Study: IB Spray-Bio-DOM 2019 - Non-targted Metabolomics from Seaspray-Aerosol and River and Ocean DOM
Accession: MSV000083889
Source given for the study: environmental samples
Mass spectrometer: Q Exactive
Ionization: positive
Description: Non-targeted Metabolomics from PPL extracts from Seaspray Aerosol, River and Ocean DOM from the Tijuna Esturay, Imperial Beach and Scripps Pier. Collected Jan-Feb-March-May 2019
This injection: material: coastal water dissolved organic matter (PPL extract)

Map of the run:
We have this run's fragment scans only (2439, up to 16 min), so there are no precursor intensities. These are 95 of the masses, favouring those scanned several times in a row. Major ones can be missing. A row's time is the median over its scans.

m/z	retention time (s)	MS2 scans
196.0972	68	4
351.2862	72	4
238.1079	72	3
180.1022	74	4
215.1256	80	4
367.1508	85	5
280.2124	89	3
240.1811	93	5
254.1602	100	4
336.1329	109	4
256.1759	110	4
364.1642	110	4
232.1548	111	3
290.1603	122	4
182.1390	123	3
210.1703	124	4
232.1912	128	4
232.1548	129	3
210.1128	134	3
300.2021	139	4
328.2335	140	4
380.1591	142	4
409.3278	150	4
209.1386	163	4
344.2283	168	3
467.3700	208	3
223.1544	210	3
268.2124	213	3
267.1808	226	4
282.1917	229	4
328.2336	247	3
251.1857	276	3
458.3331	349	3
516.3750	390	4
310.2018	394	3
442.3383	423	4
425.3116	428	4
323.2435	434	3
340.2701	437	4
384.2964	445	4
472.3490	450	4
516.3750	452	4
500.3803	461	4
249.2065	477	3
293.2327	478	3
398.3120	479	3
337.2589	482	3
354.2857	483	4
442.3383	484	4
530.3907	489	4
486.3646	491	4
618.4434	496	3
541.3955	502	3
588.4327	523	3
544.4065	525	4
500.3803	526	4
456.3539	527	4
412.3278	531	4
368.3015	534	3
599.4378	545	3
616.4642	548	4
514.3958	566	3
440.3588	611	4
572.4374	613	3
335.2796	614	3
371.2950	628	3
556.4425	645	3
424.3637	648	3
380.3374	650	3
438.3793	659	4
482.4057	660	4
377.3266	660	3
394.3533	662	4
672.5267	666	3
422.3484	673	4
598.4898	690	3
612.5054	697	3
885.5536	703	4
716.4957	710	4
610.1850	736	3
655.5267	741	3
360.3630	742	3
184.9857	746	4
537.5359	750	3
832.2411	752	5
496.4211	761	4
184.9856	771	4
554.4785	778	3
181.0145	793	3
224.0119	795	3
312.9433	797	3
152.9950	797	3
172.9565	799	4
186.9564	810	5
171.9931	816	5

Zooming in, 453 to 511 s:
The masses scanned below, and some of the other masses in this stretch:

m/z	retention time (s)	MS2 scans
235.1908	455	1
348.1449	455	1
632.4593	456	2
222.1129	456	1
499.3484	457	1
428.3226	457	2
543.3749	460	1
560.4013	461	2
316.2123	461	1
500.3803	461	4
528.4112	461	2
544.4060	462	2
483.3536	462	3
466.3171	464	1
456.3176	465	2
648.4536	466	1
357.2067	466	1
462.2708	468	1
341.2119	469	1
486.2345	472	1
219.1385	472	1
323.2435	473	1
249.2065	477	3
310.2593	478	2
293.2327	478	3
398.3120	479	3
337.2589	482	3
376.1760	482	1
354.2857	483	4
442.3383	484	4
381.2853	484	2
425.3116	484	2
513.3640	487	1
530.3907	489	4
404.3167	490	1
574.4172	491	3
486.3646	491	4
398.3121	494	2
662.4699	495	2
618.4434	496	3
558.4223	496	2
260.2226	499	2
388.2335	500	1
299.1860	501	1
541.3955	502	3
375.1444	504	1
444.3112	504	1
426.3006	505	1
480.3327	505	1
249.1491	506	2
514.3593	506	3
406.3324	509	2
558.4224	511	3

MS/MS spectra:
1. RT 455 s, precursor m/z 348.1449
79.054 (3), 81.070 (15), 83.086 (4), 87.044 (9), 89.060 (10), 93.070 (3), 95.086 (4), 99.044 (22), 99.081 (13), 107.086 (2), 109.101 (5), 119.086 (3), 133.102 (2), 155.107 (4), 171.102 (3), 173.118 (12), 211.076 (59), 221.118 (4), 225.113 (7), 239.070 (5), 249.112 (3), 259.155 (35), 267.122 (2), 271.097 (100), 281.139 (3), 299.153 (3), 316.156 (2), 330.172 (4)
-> Fragment formulas: 271.097 C16H15O4+, 211.076 C14H11O2+, 99.044 C5H7O2+, 81.070 C6H9+. C18H22NO6+; most likely C18H18O6 as [M+NH4]+. No structure assigned.

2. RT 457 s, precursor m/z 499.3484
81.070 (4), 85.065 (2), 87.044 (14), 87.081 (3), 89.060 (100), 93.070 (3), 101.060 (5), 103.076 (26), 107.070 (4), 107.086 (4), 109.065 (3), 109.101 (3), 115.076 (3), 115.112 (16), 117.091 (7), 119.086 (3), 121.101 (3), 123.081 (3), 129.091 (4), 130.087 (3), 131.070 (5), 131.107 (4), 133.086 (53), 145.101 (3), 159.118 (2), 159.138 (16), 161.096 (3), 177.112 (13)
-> Fragment formulas: 133.086 C6H13O3+, 115.112 C7H15O+, 103.076 C5H11O2+, 89.060 C4H9O2+. The ion is C24H51O10+. Likely class: Organooxygen compounds.

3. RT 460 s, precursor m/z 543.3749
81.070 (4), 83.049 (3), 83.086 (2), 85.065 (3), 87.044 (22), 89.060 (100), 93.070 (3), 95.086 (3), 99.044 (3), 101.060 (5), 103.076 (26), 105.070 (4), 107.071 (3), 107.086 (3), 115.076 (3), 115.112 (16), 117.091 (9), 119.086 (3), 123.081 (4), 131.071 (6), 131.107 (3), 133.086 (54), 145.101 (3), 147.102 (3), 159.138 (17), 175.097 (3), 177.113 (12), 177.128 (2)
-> Fragments: 133.086 C6H13O3+, 103.076 C5H11O2+, 89.060 C4H9O2+, 87.044 C4H7O2+. The ion is C26H55O11+.

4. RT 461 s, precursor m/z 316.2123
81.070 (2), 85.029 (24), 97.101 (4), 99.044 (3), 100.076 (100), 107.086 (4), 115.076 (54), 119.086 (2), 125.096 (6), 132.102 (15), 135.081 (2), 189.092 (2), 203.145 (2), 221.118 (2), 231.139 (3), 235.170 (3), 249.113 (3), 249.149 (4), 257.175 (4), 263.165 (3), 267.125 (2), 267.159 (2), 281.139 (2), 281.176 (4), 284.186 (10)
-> The ion is C16H30NO5+.

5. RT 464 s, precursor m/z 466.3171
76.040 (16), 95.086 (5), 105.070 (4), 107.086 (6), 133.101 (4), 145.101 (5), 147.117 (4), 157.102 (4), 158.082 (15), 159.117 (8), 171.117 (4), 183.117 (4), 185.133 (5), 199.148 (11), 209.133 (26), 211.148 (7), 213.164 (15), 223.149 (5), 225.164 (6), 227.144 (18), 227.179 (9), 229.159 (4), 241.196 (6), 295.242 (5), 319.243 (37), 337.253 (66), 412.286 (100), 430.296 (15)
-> Assigned ions: 412.286 C26H38NO3+, 337.253 C24H33O+, 319.243 C24H31+, 209.133 C16H17+. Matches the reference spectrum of glycocholic acid. Formula C26H43NO6, ion [M+H]+, structure CC(CCC(=O)NCC(=O)O)C1CCC2C3C(O)CC4CC(O)CCC4(C)C3CC(O)C12C.

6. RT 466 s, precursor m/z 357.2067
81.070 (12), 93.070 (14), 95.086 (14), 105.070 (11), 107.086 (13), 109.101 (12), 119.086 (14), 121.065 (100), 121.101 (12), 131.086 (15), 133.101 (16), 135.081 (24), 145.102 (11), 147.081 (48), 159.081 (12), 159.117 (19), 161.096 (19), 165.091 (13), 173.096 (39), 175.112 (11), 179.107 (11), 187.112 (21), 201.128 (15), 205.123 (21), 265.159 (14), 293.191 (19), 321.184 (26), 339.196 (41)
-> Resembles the [M+H]+ spectrum of 17alpha-Ethinylestradiol-3-methylether (C#CC1(O)CCC2C3CCc4cc(OC)ccc4C3CCC21C, m/z 311.2006); the precursor differs by +CH2O2. So [M+H]+ of C22H28O4. The scaffold is a hypothesis.

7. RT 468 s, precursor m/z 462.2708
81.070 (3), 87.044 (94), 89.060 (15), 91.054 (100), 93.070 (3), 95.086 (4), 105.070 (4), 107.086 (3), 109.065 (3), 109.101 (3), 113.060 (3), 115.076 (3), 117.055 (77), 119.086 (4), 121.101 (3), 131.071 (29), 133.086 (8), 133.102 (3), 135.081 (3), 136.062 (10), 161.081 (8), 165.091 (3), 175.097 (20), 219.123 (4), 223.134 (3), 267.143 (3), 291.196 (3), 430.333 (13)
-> Assigned ions: 117.055 C5H9O3+, 91.054 C7H7+, 87.044 C4H7O2+. C22H40NO9+; most likely C22H36O9 as [M+NH4]+. No structure assigned.
Ranked candidates for C22H36O9 [M+NH4]+: O=C(CCOCCOCCOCCOCCOCCOCCO)OCc1ccccc1 (19%); O=C(O)CCOCCOCCOCCOCCOCCOCCOCc1ccccc1 (18%); COC(=O)COCCOCCOCCOCCOCCOCCOCc1ccccc1 (15%); something else (48%)

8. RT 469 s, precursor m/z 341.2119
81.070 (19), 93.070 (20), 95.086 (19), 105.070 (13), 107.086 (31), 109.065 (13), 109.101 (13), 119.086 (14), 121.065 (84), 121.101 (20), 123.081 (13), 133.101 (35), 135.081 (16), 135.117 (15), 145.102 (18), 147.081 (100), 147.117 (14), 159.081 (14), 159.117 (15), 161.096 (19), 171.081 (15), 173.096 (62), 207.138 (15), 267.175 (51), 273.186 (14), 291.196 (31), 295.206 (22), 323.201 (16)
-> Fragments: 147.081 C10H11O+, 121.065 C8H9O+. The ion is C22H29O3+. Likely class: Steroids and steroid derivatives.

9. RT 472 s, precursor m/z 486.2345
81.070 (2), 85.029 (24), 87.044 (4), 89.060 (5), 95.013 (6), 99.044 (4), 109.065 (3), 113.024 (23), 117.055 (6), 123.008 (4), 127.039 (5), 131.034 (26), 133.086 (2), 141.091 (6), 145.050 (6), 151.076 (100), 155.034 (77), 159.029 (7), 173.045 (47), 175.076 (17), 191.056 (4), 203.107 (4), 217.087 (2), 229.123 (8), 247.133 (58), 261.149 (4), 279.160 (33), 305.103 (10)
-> Assigned product ions: 247.133 C15H19O3+, 173.045 C7H9O5+, 155.034 C7H7O4+, 151.076 C9H11O2+. C23H36NO10+; most likely C23H32O10 as [M+NH4]+. No structure assigned. Likely class: Organooxygen compounds.
Ranked candidates for C23H32O10 [M+NH4]+: COC(=O)CCC1(C)CCc2cc(OC3OC(C(=O)OC)C(O)C(O)C3O)c(C)c(C)c2O1 (in silico) (10%); something else (90%)

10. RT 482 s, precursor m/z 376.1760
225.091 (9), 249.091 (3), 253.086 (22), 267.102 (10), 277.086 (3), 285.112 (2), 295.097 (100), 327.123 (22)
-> Assigned ions: 327.123 C19H19O5+, 295.097 C18H15O4+, 267.102 C17H15O3+. C20H26NO6+; most likely C20H22O6 as [M+NH4]+. No structure assigned.

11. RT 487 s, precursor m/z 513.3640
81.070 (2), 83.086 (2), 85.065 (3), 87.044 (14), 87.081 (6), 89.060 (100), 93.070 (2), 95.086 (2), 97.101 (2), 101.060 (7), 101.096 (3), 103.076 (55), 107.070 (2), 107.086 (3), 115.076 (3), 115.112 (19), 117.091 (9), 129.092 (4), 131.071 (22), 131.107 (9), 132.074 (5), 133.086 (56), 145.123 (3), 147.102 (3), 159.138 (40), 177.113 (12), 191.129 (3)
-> Fragments: 159.138 C9H19O2+, 133.086 C6H13O3+, 103.076 C5H11O2+, 89.060 C4H9O2+. The ion is C25H53O10+.

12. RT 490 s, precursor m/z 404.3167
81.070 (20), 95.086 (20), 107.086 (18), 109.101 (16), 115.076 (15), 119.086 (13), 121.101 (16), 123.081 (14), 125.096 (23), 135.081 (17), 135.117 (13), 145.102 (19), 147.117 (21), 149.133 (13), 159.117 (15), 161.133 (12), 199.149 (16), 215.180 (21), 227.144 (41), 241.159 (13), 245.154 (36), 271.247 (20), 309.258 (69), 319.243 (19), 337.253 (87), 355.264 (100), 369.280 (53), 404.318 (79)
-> Peaks explained: 355.264 C24H35O2+, 337.253 C24H33O+. The ion is C25H42NO3+. Likely class: Steroids and steroid derivatives.

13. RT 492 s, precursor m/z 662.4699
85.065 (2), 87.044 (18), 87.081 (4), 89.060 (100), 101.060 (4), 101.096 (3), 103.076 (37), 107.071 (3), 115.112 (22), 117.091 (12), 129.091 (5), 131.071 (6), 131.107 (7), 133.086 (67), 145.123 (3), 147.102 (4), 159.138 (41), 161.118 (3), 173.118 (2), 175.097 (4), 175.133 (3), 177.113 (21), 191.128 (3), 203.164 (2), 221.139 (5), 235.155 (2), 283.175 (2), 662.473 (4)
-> C31H68NO13+; most likely C31H64O13 as [M+NH4]+. No structure assigned. Likely class: Organooxygen compounds.

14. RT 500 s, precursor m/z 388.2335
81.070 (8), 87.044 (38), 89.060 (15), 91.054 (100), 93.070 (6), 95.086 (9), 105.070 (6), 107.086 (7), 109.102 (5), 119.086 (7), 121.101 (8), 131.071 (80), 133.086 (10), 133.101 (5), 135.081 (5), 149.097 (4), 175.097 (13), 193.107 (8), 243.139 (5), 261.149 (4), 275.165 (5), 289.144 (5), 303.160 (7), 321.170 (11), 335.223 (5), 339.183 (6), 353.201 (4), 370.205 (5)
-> Fragment formulas: 131.071 C6H11O3+, 91.054 C7H7+, 89.060 C4H9O2+, 87.044 C4H7O2+. C19H34NO7+; most likely C19H30O7 as [M+NH4]+. No structure assigned.
Ranked candidates for C19H30O7 [M+NH4]+: COC(=O)CCOCCOCCOCCOCCOCc1ccccc1 (37%); O=C(O)CCCOCCOCCOCCOCCOCc1ccccc1 (in silico) (3%); something else (60%)

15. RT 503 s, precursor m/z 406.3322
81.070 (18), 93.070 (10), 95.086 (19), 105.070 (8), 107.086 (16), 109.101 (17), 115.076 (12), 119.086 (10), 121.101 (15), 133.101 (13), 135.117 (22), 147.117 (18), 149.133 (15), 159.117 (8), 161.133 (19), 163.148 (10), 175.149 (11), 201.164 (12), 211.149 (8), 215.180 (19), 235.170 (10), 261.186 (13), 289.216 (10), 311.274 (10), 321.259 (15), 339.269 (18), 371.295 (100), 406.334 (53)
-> Peaks explained: 371.295 C25H39O2+, 135.117 C10H15+, 95.086 C7H11+. The ion is C25H44NO3+.

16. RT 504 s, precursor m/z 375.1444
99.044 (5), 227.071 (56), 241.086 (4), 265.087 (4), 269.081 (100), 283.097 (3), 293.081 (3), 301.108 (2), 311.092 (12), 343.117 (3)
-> Peaks explained: 311.092 C18H15O5+, 269.081 C16H13O4+, 265.087 C17H13O3+, 227.071 C14H11O3+, 99.044 C5H7O2+. Best ion formula, uncertain: C20H23O7+.

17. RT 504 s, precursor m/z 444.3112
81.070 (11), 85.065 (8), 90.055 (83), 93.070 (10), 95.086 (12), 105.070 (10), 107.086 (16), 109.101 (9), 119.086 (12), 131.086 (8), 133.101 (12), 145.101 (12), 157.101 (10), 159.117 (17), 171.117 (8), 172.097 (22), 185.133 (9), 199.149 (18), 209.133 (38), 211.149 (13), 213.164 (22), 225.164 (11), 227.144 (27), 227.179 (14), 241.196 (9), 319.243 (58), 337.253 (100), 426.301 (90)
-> Assigned ions: 426.301 C27H40NO3+, 337.253 C24H33O+, 319.243 C24H31+, 90.055 C3H8NO2+. Ala-CA, CC(NC(=O)CCC(C)C1CCC2C3C(O)CC4CC(O)CCC4(C)C3CC(O)C12C)C(=O)O or a close isomer (C27H45NO6, [M+H-2H2O]+). Likely class: Steroids and steroid derivatives.
Ranked candidates for C27H45NO6 [M+H-2H2O]+: Ala-CA, CC(NC(=O)CCC(C)C1CCC2C3C(O)CC4CC(O)CCC4(C)C3CC(O)C12C)C(=O)O (46%); Cholylsarcosine, CC(CCC(=O)N(C)CC(=O)O)C1CCC2C3C(O)CC4CC(O)CCC4(C)C3CC(O)C12C (16%); something else (38%)

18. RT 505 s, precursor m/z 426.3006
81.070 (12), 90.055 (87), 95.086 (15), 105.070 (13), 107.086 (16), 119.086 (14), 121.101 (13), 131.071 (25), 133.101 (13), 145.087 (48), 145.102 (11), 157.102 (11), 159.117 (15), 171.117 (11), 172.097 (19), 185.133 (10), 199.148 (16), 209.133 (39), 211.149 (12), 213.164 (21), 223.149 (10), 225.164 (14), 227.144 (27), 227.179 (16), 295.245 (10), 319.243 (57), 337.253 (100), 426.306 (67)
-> Assigned product ions: 337.253 C24H33O+, 90.055 C3H8NO2+. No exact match. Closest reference: Ala-DCA, CC(NC(=O)CCC(C)C1CCC2C3CCC4CC(O)CCC4(C)C3CC(O)C12C)C(=O)O ([M+H-2H2O]+ 428.3159), shifted by -2.0157 (-H2). That gives C27H40NO3+. The formula is firmer than the structure.

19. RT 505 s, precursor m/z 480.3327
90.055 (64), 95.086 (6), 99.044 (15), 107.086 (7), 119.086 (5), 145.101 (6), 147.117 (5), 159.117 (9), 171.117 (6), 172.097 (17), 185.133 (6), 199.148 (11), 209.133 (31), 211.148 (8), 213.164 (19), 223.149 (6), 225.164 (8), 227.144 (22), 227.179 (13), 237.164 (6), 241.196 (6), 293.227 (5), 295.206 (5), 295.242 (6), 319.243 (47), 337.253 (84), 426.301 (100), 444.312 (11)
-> Comes out with scan 17, and the two masses fit one molecule, C27H45NO6, as [M+H-2H2O]+ there and [M+H]+ here. Assigned product ions: 426.301 C27H40NO3+, 337.253 C24H33O+, 319.243 C24H31+, 90.055 C3H8NO2+. Neutral formula C27H45NO6 ([M+H]+); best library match Ala-CA, SMILES CC(NC(=O)CCC(C)C1CCC2C3C(O)CC4CC(O)CCC4(C)C3CC(O)C12C)C(=O)O. Regioisomers cannot be ruled out by MS2.

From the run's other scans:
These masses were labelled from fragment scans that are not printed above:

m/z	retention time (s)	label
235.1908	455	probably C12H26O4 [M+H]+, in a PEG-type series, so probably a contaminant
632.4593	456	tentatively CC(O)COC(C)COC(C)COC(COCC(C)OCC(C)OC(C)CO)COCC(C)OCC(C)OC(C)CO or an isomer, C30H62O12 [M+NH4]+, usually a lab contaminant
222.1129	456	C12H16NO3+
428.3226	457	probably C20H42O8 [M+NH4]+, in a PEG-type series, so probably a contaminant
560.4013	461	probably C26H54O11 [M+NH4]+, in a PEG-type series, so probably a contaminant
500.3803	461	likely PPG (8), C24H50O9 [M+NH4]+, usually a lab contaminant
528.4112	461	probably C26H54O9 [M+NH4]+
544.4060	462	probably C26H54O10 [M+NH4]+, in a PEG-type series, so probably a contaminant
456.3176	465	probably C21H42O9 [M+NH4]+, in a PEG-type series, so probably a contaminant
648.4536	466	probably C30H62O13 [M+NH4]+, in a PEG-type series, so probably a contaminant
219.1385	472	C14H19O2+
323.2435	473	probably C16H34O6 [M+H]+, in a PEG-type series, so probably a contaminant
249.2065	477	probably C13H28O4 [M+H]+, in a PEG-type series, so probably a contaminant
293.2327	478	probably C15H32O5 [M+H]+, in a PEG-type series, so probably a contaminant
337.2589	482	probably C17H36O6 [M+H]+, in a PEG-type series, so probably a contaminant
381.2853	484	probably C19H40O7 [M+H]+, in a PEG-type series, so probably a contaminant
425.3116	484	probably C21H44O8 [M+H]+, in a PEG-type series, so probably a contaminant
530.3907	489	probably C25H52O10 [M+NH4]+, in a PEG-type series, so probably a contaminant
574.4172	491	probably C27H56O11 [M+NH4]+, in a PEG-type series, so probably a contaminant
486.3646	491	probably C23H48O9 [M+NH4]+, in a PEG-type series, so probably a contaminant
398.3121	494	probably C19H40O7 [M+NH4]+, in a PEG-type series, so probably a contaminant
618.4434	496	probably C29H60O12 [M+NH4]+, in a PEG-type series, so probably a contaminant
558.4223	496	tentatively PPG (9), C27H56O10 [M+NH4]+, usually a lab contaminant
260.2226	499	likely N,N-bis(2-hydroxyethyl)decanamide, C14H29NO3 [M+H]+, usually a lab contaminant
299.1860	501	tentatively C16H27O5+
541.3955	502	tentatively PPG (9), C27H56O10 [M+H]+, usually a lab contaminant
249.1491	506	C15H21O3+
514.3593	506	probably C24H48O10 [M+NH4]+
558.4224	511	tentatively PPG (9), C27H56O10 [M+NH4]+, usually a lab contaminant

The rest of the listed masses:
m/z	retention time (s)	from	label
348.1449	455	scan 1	probably C18H18O6 [M+NH4]+
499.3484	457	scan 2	C24H51O10+, in a PEG-type series, so probably a contaminant
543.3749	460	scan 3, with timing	probably [M+H]+ of the molecule that gives 560.4013 (C26H54O11), in a PEG-type series, so probably a contaminant
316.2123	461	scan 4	C16H30NO5+
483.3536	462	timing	probably [M+H]+ of the molecule that gives 500.3803 (likely PPG (8)), usually a lab contaminant
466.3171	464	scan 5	putatively glycocholic acid, C26H43NO6 [M+H]+
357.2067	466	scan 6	probably C22H28O4 [M+H]+
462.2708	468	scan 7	probably C22H36O9 [M+NH4]+
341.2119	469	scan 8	C22H29O3+
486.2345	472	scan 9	probably C23H32O10 [M+NH4]+
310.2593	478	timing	probably [M+NH4]+ of the molecule that gives 293.2327 (C15H32O5), in a PEG-type series, so probably a contaminant
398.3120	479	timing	probably [M+NH4]+ of the molecule that gives 381.2853 (C19H40O7), in a PEG-type series, so probably a contaminant
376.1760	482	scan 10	probably C20H22O6 [M+NH4]+
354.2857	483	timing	probably [M+NH4]+ of the molecule that gives 337.2589 (C17H36O6), in a PEG-type series, so probably a contaminant
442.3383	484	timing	probably [M+NH4]+ of the molecule that gives 425.3116 (C21H44O8), in a PEG-type series, so probably a contaminant
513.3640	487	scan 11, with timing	probably [M+H]+ of the molecule that gives 530.3907 (C25H52O10), in a PEG-type series, so probably a contaminant
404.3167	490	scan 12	C25H42NO3+
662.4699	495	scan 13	probably C31H64O13 [M+NH4]+, in a PEG-type series, so probably a contaminant
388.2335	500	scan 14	probably C19H30O7 [M+NH4]+
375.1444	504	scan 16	tentatively C20H23O7+
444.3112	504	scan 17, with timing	probably [M+H-2H2O]+ of the molecule that gives 480.3327 (putatively Ala-CA)
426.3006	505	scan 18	C27H40NO3+
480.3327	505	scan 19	putatively Ala-CA, C27H45NO6 [M+H]+
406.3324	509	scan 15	C25H44NO3+

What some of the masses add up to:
- At 461 s, 2 masses probably come from one molecule, C26H54O11, in a PEG-type series, so probably a contaminant: 560.4013 [M+NH4]+ and 543.3749 [M+H]+.
- At 461 s, 2 masses probably come from one molecule, likely PPG (8) (C24H50O9), usually a lab contaminant: 500.3803 [M+NH4]+ and 483.3536 [M+H]+.
- At 478 s, 2 masses probably come from one molecule, C15H32O5, in a PEG-type series, so probably a contaminant: 293.2327 [M+H]+ and 310.2593 [M+NH4]+.
- At 482 s, 2 masses probably come from one molecule, C17H36O6, in a PEG-type series, so probably a contaminant: 337.2589 [M+H]+ and 354.2857 [M+NH4]+.
- At 484 s, 2 masses probably come from one molecule, C19H40O7, in a PEG-type series, so probably a contaminant: 381.2853 [M+H]+ and 398.3120 [M+NH4]+.
- At 484 s, 2 masses probably come from one molecule, C21H44O8, in a PEG-type series, so probably a contaminant: 425.3116 [M+H]+ and 442.3383 [M+NH4]+.
- At 489 s, 2 masses probably come from one molecule, C25H52O10, in a PEG-type series, so probably a contaminant: 530.3907 [M+NH4]+ and 513.3640 [M+H]+.
- At 505 s, 2 masses probably come from one molecule, putatively Ala-CA (C27H45NO6): 480.3327 [M+H]+ and 444.3112 [M+H-2H2O]+.